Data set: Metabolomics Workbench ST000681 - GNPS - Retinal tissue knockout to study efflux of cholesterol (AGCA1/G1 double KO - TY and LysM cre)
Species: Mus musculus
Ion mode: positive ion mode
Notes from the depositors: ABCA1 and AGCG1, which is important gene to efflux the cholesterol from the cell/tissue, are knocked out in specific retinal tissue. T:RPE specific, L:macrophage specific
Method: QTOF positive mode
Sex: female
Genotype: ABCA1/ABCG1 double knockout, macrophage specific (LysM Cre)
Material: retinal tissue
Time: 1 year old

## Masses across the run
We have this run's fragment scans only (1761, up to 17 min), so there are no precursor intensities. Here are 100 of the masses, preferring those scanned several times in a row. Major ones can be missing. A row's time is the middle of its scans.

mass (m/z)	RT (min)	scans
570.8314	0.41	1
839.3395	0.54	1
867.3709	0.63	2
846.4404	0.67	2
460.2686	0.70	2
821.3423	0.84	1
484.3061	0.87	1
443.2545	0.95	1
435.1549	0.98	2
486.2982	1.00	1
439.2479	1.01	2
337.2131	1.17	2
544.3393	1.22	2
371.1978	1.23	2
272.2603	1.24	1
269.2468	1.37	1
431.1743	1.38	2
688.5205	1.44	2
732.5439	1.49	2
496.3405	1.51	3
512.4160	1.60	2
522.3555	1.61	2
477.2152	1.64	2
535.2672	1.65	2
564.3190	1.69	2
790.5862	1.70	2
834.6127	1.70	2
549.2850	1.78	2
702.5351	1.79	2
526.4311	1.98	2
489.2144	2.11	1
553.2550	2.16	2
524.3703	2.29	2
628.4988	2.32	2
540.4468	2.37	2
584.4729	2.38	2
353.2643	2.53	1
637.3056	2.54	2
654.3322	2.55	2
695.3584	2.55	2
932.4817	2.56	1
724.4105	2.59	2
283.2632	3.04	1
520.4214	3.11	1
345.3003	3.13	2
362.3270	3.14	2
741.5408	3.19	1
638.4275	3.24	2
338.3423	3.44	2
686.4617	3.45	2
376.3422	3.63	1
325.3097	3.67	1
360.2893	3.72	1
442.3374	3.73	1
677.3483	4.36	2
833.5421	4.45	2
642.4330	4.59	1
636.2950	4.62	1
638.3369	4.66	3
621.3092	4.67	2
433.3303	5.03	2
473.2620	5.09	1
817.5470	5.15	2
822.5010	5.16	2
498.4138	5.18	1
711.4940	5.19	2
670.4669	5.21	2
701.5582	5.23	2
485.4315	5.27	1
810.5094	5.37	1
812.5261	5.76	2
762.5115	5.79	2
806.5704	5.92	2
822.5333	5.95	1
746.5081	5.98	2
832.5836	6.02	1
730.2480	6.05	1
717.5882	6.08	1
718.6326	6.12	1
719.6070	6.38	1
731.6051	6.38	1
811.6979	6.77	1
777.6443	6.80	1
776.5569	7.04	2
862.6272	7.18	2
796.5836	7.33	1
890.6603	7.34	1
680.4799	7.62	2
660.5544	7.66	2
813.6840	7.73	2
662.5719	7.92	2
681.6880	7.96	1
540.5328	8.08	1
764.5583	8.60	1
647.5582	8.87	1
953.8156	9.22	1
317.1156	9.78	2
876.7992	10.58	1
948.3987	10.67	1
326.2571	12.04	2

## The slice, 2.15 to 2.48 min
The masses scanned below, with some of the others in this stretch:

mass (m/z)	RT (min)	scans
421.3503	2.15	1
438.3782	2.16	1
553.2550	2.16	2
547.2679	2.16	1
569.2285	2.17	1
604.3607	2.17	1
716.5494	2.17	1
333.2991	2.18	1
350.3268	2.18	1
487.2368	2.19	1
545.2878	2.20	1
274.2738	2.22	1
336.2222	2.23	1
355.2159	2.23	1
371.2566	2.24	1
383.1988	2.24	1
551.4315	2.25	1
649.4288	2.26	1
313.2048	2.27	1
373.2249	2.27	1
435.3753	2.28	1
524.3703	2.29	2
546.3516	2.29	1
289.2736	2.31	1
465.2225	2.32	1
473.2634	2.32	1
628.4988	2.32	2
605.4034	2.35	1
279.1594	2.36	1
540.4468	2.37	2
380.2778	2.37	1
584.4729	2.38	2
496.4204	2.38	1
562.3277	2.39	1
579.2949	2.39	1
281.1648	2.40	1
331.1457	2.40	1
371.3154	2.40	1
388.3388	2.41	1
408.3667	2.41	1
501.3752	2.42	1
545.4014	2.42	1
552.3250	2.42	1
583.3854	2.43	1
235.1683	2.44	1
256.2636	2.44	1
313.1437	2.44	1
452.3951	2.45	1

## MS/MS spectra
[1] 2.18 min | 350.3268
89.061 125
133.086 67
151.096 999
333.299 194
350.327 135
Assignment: Tentatively 2-[2-(2-tridecoxyethoxy)ethoxy]ethanol, CCCCCCCCCCCCCOCCOCCOCCO or a related isomer (C19H40O4, [M+NH4]+). Class: Organooxygen compounds.
Assigned peaks: 151.096: C6H15O4+; 333.299: C19H41O4+; 350.327: precursor

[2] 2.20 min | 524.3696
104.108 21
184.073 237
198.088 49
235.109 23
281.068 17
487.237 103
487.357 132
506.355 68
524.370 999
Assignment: lysophosphatidylcholine; LPC 18:0; C26H54NO7P; [M+H]+.
Assigned peaks: 104.108: C5H14NO+; 184.073: C5H15NO4P+; 198.088: C6H17NO4P+; 235.109: C10H20O4P+; 524.370: precursor

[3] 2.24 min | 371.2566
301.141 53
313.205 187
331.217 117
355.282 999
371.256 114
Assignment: Elutes with scan 1, and the two masses fit one molecule, C19H40O4, as [M+NH4]+ there and [M+K]+ here. The ion is then C19H40KO4+.

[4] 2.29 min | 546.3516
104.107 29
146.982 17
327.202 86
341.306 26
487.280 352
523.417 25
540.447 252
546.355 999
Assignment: Appears at about the same time as scan 2, and the two masses fit one molecule, C26H54NO7P, as [M+H]+ there and [M+Na]+ here. The ion is then C26H54NNaO7P+.
Assigned peaks: 104.107: C5H14NO+; 146.982: C2H5NaO4P+; 341.306: C21H41O3+; 487.280: C23H45NaO7P+; 546.355: precursor

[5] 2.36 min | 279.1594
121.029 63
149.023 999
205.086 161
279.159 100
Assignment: Tentatively Dibutyl phthalate, CCCCOC(=O)c1ccccc1C(=O)OCCCC or a related isomer (C16H22O4, [M+H]+).
Ranked candidates for C16H22O4 [M+H]+: Dibutyl phthalate, CCCCOC(=O)c1ccccc1C(=O)OCCCC, p=39%; Octyl hydrogen phthalate, CCCCCCCCOC(=O)c1ccccc1C(=O)O, p=9%; Butyl isobutyl phthalate, CCCCOC(=O)c1ccccc1C(=O)OCC(C)C, p=9%; Diisobutyl phthalate, CC(C)COC(=O)c1ccccc1C(=O)OCC(C)C, p=5%; something else, p=38%
Assigned peaks: 121.029: C7H5O2+; 149.023: C8H5O3+; 205.086: C12H13O3+; 279.159: precursor

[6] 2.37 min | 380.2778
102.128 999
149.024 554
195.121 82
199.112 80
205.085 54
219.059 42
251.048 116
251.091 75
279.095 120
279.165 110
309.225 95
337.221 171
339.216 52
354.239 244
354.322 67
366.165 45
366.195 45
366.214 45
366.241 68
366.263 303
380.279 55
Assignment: Tentative composition C22H38NO4+.
Assigned peaks: 149.024: C8H5O3+; 199.112: C14H15O+; 205.085: C12H13O3+; 366.263: C21H36NO4+; 380.279: precursor

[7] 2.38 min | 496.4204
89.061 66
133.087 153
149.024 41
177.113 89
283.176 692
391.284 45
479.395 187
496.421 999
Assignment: Likely formula C26H54O7 ([M+NH4]+, ion C26H58NO7+). Class: Organooxygen compounds.
Assigned peaks: 283.176: C12H27O7+; 479.395: C26H55O7+; 496.421: precursor

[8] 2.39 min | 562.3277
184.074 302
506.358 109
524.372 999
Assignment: The ion is C26H54KNO7P+. Another ion of the same compound would help confirm this. Much of the strong signal is not assigned to this ion.

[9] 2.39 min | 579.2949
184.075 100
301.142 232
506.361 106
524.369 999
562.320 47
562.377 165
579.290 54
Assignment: Tentative composition C32H44NaO8+. Another ion of the same compound would help confirm this. Much of the strong signal is not assigned to this ion.

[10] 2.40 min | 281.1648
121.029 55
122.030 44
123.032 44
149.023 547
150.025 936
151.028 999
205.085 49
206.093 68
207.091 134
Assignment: Tentative composition C16H23O4+. The selected precursor is its M+2 isotope peak.

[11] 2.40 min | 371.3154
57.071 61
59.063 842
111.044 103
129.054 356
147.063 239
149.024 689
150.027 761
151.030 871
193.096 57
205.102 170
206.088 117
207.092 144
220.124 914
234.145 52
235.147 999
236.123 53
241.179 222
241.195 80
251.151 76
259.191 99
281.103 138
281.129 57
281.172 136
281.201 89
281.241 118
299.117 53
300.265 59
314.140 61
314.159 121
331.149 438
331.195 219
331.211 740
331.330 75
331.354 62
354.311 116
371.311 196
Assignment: Tentative composition C22H43O4+. This spectrum alone may not be enough to confirm it. Much of the strong signal is not assigned to this ion.

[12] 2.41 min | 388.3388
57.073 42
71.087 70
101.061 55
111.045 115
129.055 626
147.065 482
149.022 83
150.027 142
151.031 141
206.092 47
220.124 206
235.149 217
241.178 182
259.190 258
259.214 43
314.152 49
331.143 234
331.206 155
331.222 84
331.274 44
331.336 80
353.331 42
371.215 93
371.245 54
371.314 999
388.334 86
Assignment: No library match. Formula: undetermined. Neutral losses: NH3 to 371.314. By mass alone: 101.061 C5H9O2+.

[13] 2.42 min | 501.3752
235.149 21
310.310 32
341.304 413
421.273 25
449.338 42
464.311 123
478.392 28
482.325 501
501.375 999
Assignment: Comes out with scan 7, and the two masses fit one molecule, C26H54O7, as [M+NH4]+ there and [M+Na]+ here. That would make the ion C26H54NaO7+.

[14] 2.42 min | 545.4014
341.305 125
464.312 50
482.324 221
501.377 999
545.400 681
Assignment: Tentatively CCCCCCCCCCCCCCOCCOCCOCCOCCOCCOCCOCCO or a related isomer (C28H58O8, [M+Na]+). Another ion of the same compound would help confirm this.
Assigned peaks: 341.305: C21H41O3+; 545.400: precursor

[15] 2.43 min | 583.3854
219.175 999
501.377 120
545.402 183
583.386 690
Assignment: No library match. Ranked ion formulas (unconfirmed): C32H55O9+, score 0.19.

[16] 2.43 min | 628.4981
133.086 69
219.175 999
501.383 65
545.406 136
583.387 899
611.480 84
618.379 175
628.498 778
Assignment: Tentative composition C32H70NO10+. This scan alone may not settle the call.

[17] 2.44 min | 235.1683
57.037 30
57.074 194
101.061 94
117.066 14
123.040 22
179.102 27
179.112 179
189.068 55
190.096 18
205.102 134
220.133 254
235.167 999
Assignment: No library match. Formula: undetermined. By mass alone: 101.061 C5H9O2+.

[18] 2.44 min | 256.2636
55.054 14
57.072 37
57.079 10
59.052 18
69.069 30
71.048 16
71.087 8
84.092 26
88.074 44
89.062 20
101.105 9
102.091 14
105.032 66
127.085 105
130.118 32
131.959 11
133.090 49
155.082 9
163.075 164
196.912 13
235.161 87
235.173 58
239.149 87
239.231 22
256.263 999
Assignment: Tentative composition C16H34NO+. This spectrum alone may not be enough to confirm it.

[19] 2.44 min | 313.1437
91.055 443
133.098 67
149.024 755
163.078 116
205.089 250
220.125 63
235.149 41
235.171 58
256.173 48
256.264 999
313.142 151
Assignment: The ion is C19H21O4+. Much of the strong signal is not assigned to this ion.

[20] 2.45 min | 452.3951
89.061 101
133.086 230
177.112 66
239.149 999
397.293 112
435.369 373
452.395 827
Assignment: Likely formula C24H50O6 ([M+NH4]+, ion C24H54NO6+). Class: Organooxygen compounds.
Ranked candidates for C24H50O6 [M+NH4]+: CCCCCCCCCCCCCCOCCOCCOCCOCCOCCO, p=43%; CCCCCCCCCCCCC(C)OCCOCCOCCOCCOCCO (in silico), p=5%; something else, p=52%
Assigned peaks: 239.149: C10H23O6+; 435.369: C24H51O6+; 452.395: precursor

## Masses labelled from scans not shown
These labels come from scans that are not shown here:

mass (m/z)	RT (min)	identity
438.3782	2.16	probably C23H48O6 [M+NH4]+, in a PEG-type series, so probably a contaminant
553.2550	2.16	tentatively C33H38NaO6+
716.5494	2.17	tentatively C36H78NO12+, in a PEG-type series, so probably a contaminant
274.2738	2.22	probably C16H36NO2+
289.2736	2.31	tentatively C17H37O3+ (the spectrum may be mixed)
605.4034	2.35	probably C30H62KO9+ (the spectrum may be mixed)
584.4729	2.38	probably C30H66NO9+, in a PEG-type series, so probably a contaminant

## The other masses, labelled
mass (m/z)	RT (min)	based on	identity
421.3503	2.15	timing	probably [M+H]+ of the molecule that gives 438.3782 (C23H48O6), in a PEG-type series, so probably a contaminant
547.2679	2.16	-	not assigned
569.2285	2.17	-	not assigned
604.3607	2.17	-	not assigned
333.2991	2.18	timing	probably [M+H]+ of the molecule that gives 350.3268 (tentatively 2-[2-(2-tridecoxyethoxy)ethoxy]ethanol or an isomer), usually a lab contaminant
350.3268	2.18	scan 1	tentatively 2-[2-(2-tridecoxyethoxy)ethoxy]ethanol or an isomer, C19H40O4 [M+NH4]+, usually a lab contaminant
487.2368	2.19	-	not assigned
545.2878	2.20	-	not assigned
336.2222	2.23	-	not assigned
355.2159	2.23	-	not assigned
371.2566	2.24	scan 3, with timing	probably [M+K]+ of the molecule that gives 350.3268 (tentatively 2-[2-(2-tridecoxyethoxy)ethoxy]ethanol or an isomer), usually a lab contaminant
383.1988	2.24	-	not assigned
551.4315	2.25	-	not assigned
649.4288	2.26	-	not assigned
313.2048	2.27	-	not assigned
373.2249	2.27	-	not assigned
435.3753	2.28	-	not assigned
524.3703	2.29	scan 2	LPC 18:0, C26H54NO7P [M+H]+
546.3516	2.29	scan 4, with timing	probably [M+Na]+ of the molecule that gives 524.3703 (LPC 18:0)
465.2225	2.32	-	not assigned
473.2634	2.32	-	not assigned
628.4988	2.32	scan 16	tentatively C32H70NO10+, in a PEG-type series, so probably a contaminant
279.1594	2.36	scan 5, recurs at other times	tentatively Dibutyl phthalate or an isomer, C16H22O4 [M+H]+, usually a lab contaminant (perhaps background, or a peak's tail)
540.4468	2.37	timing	probably [M+NH4]+ of the molecule that gives 545.4014 (tentatively CCCCCCCCCCCCCCOCCOCCOCCOCCOCCOCCOCCO or an isomer), usually a lab contaminant
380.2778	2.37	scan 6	tentatively C22H38NO4+
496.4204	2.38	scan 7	probably C26H54O7 [M+NH4]+, in a PEG-type series, so probably a contaminant
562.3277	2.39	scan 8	probably C26H54KNO7P+ (the spectrum may be mixed)
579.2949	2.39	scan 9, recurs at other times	tentatively C32H44NaO8+ (the spectrum may be mixed) (perhaps background, or a peak's tail)
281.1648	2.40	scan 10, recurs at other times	perhaps an isotope peak of C16H23O4+ (perhaps background, or a peak's tail)
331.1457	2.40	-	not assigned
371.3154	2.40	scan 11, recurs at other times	tentatively C22H43O4+ (the spectrum may be mixed) (perhaps background, or a peak's tail)
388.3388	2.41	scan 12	not assigned
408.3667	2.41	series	probably an ethoxylated polymer, in a series 44.026 Da apart in neutral mass
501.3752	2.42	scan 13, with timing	probably [M+Na]+ of the molecule that gives 496.4204 (C26H54O7), in a PEG-type series, so probably a contaminant
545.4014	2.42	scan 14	tentatively CCCCCCCCCCCCCCOCCOCCOCCOCCOCCOCCOCCO or an isomer, C28H58O8 [M+Na]+, usually a lab contaminant
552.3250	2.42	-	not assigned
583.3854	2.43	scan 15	not assigned
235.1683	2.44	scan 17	not assigned
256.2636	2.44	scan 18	tentatively C16H34NO+
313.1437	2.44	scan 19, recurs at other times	probably C19H21O4+ (the spectrum may be mixed) (perhaps background, or a peak's tail)
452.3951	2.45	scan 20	probably C24H50O6 [M+NH4]+, in a PEG-type series, so probably a contaminant

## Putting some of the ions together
- At 2.16 min, 2 masses probably come from one molecule, C23H48O6, in a PEG-type series, so probably a contaminant: 438.3782 [M+NH4]+ and 421.3503 [M+H]+.
- At 2.18 min, 3 masses probably come from one molecule, tentatively 2-[2-(2-tridecoxyethoxy)ethoxy]ethanol or an isomer (C19H40O4), usually a lab contaminant: 350.3268 [M+NH4]+, 333.2991 [M+H]+ and 371.2566 [M+K]+.
- At 2.29 min, 2 masses probably come from one molecule, LPC 18:0 (C26H54NO7P): 524.3703 [M+H]+ and 546.3516 [M+Na]+.
- At 2.38 min, 2 masses probably come from one molecule, C26H54O7, in a PEG-type series, so probably a contaminant: 496.4204 [M+NH4]+ and 501.3752 [M+Na]+.
- At 2.42 min, 2 masses probably come from one molecule, tentatively CCCCCCCCCCCCCCOCCOCCOCCOCCOCCOCCOCCO or an isomer (C28H58O8), usually a lab contaminant: 545.4014 [M+Na]+ and 540.4468 [M+NH4]+.